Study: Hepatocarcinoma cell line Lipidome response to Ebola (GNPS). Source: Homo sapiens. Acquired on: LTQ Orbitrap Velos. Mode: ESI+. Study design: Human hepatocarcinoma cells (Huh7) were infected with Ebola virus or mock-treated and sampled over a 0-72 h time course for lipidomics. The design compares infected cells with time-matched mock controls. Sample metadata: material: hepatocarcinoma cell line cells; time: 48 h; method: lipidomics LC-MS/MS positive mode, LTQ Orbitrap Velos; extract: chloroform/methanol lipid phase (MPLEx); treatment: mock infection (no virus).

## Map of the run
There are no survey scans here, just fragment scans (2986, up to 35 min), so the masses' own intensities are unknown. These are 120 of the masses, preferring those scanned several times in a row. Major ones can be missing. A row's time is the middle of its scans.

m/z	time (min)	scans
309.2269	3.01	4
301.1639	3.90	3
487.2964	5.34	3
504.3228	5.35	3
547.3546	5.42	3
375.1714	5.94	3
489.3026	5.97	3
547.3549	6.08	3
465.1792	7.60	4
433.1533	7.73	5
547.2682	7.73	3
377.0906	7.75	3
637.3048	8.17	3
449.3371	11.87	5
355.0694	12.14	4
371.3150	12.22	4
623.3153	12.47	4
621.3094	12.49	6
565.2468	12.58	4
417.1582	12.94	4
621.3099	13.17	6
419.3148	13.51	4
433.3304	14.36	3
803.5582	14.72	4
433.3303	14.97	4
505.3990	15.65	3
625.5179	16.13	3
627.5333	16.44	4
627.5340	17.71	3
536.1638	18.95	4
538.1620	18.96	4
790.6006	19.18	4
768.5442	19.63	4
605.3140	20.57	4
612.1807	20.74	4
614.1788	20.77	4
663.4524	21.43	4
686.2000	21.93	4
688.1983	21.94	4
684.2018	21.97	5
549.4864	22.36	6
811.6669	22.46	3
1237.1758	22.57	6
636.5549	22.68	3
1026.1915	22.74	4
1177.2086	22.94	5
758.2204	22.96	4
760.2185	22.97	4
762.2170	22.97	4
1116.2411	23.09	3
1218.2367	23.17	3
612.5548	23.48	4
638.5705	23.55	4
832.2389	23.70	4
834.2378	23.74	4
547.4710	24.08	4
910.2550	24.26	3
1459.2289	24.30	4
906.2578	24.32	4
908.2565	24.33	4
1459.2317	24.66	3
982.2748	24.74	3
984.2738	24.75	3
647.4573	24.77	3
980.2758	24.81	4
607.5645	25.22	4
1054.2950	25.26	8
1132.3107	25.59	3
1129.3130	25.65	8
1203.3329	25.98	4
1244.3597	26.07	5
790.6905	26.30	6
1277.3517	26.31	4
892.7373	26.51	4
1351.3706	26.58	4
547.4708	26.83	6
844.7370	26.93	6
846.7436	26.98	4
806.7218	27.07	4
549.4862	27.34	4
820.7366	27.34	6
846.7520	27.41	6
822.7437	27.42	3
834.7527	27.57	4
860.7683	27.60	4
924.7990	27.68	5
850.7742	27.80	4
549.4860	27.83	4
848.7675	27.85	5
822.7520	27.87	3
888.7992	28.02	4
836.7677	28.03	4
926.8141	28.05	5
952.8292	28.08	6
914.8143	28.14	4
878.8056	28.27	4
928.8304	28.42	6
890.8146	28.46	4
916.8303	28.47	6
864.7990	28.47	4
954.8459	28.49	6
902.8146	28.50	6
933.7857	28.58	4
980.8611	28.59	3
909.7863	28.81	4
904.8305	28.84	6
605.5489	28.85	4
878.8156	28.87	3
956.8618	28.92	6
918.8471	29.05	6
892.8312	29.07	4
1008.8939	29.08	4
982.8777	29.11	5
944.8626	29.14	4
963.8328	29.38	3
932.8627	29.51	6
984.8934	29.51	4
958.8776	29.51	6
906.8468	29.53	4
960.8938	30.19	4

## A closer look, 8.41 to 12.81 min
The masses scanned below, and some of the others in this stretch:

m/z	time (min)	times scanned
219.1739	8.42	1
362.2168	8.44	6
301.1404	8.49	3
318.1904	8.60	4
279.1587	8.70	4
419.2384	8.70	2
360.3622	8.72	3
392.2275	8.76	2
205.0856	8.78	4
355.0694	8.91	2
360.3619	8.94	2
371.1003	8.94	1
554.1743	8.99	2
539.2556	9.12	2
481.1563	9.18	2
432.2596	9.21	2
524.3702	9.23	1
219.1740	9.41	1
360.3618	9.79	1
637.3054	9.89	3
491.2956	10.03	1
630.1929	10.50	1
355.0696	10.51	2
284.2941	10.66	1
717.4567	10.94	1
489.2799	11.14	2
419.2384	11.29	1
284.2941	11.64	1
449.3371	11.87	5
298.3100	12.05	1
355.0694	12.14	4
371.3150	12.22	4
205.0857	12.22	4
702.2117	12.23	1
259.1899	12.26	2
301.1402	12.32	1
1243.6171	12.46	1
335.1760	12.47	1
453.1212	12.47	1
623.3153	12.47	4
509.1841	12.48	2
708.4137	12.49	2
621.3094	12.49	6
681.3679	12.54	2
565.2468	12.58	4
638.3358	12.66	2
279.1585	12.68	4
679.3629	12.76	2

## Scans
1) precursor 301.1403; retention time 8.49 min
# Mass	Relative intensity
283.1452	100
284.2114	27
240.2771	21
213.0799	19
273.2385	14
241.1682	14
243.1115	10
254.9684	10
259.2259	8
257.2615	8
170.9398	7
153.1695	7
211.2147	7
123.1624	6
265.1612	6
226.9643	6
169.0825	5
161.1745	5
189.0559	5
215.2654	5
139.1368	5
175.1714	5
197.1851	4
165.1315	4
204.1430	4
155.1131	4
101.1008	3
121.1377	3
Ion formula C16H22NaO4+; adduct and structure open. This ion alone may not settle the call. Much of the strong signal is not assigned to this ion.

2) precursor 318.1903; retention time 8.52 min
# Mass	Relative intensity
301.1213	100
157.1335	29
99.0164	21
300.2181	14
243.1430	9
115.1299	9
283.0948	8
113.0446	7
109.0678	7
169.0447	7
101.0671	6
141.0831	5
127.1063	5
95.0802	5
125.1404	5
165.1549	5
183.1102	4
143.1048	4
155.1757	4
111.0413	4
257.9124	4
Ion formula C15H28NO6+; adduct and structure open. This scan alone may not settle the call. Much of the strong signal is not assigned to this ion.

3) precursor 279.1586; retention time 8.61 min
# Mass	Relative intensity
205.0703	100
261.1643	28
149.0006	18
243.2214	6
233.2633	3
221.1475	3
Ion formula C16H23O4+; adduct and structure open. This scan alone may not settle the call. Much of the strong signal is not assigned to this ion.

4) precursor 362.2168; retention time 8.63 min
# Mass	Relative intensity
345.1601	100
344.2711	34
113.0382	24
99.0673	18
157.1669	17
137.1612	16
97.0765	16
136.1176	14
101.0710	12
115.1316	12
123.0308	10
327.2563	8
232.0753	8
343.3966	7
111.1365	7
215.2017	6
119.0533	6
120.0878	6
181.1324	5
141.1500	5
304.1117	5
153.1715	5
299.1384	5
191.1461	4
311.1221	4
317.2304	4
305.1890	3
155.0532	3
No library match. No confident formula. Fragments with one fitting formula: 113.0382 C9H5+, 101.0710 C4H9N2O+, 97.0765 C5H9N2+.

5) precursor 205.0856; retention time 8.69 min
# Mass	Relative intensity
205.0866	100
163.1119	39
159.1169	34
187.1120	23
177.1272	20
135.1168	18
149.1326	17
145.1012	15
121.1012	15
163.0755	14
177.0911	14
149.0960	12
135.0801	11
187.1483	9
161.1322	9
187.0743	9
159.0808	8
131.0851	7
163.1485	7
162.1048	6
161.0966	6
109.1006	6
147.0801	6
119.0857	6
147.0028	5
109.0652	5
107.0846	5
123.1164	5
Best ion formula, uncertain: C12H13O3+. This scan alone may not settle the call.

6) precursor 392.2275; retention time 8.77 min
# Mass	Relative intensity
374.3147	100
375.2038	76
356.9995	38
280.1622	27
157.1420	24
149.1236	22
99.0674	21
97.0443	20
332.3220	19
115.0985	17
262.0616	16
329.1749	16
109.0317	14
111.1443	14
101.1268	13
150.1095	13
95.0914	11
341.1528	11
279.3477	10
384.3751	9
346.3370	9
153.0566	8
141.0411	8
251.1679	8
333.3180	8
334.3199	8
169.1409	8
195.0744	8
Best ion formula, uncertain: C18H34NO8+. This scan alone may not settle the call. Much of the strong signal is not assigned to this ion.

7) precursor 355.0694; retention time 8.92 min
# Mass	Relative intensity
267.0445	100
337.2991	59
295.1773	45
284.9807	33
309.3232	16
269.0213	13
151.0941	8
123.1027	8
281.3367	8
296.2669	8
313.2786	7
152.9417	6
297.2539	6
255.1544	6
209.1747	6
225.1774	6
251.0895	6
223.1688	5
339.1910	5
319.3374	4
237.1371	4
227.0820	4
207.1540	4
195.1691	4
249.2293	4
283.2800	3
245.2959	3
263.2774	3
Likely siloxane background ion. This scan alone may not settle the call. Confidence 0.93.

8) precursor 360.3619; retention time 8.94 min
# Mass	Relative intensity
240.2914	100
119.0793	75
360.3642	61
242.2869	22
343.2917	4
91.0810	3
Ion formula C25H46N+; adduct and structure open. This scan alone may not settle the call. Much of the strong signal is not assigned to this ion.

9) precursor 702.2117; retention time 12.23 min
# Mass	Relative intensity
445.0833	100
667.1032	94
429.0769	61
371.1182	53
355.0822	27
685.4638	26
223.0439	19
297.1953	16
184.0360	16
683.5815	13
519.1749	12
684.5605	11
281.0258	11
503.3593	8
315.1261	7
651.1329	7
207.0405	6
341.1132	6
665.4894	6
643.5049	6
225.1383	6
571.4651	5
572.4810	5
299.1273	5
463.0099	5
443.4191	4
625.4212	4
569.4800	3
Likely siloxane background ion. This scan alone may not settle the call. Confidence 0.93.

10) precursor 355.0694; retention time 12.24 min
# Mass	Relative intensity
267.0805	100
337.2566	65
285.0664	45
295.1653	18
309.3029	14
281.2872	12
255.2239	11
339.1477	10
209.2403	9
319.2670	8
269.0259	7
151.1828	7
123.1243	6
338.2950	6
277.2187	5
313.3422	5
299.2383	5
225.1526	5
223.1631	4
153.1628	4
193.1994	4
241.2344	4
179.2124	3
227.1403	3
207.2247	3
Likely siloxane background ion. This scan alone may not settle the call. Confidence 0.93.

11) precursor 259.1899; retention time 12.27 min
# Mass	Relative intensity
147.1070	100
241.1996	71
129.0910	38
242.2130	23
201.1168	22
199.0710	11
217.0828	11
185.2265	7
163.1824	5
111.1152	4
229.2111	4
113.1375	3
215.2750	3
Best ion formula, uncertain: C14H27O4+. Much of the strong signal is not assigned to this ion.

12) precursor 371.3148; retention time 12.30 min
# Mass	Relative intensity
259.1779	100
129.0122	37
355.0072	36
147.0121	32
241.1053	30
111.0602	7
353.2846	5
Ion formula C22H43O4+; adduct and structure open. This scan alone may not settle the call. Much of the strong signal is not assigned to this ion.

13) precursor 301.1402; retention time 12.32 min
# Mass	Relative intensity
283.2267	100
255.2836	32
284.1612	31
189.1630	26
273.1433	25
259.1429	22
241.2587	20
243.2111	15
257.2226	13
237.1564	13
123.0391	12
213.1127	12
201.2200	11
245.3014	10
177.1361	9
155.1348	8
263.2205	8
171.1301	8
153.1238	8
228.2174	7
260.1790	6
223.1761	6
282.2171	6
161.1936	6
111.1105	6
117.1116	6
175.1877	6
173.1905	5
Best ion formula, uncertain: C16H22NaO4+. This scan alone may not settle the call. Much of the strong signal is not assigned to this ion.

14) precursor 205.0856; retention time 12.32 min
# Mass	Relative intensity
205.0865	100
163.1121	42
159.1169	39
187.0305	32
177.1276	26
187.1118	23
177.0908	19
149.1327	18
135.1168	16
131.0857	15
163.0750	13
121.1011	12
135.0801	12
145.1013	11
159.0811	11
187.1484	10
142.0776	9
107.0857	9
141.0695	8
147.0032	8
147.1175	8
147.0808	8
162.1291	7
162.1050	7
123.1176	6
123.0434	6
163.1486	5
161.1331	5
Best ion formula, uncertain: C12H13O3+.

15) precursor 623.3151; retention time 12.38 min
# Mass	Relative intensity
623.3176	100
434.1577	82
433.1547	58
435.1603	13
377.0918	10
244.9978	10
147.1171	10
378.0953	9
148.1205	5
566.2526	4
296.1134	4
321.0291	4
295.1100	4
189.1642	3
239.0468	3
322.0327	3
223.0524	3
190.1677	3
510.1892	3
Best ion formula, uncertain: C33H51O7P2+. What was isolated is the M+2 isotope of that ion.

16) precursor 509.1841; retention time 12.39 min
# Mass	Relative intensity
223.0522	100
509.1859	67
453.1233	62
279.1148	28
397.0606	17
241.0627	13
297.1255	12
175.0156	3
Likely metal adduct ion. Confidence 0.66.

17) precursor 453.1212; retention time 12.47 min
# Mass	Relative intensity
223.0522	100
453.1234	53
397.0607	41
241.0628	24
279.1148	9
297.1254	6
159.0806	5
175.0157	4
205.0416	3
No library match. Candidate ion formulas, none certain: C21H27O7P2+, score 0.26. Mass differences fit C4H8 to 397.0607.

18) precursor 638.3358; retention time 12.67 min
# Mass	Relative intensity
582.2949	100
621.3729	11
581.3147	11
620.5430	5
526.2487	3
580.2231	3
Best ion formula, uncertain: C33H54NO7P2+. This ion alone may not settle the call.

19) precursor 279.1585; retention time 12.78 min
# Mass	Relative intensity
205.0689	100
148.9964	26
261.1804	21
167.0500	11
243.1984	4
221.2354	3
Ion formula C16H23O4+; adduct and structure open. This scan alone may not settle the call. Much of the strong signal is not assigned to this ion.

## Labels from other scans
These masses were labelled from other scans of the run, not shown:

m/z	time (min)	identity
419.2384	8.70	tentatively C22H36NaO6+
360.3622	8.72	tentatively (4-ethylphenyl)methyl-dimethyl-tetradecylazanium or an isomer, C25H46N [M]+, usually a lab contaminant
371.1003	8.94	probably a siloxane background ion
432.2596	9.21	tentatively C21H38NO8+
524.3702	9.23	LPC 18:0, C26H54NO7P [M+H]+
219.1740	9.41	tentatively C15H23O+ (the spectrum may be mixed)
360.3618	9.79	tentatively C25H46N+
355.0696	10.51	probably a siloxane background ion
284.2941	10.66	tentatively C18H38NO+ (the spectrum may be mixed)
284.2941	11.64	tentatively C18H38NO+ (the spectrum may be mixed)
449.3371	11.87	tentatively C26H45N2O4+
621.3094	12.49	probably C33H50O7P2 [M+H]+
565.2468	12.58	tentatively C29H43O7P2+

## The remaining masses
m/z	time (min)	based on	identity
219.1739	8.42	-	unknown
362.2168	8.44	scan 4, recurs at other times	unknown (perhaps background, or a peak's tail)
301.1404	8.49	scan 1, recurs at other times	probably C16H22NaO4+ (the spectrum may be mixed) (perhaps background, or a peak's tail)
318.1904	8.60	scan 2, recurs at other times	probably C15H28NO6+ (the spectrum may be mixed) (perhaps background, or a peak's tail)
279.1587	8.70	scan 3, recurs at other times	probably C16H23O4+ (the spectrum may be mixed) (perhaps background, or a peak's tail)
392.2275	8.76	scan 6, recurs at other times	tentatively C18H34NO8+ (the spectrum may be mixed) (perhaps background, or a peak's tail)
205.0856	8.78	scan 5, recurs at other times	tentatively C12H13O3+ (perhaps background, or a peak's tail)
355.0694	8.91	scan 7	probably a siloxane background ion
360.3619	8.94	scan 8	probably C25H46N+ (the spectrum may be mixed)
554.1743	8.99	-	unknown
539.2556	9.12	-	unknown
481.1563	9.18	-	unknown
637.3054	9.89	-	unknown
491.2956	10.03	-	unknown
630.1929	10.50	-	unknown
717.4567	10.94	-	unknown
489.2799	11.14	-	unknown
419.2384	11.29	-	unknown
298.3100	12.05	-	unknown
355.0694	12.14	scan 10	probably a siloxane background ion
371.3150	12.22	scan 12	probably C22H43O4+ (the spectrum may be mixed)
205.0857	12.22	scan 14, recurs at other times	tentatively C12H13O3+ (perhaps background, or a peak's tail)
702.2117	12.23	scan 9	probably a siloxane background ion
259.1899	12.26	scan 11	tentatively C14H27O4+ (the spectrum may be mixed)
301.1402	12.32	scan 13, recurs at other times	tentatively C16H22NaO4+ (the spectrum may be mixed) (perhaps background, or a peak's tail)
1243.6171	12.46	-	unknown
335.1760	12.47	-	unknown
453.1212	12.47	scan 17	unknown
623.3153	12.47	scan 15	perhaps an isotope peak of C33H51O7P2+
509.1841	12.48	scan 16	probably a metal adduct ion
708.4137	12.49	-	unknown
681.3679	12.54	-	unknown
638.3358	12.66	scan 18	tentatively C33H54NO7P2+
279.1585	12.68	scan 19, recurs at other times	probably C16H23O4+ (the spectrum may be mixed) (perhaps background, or a peak's tail)
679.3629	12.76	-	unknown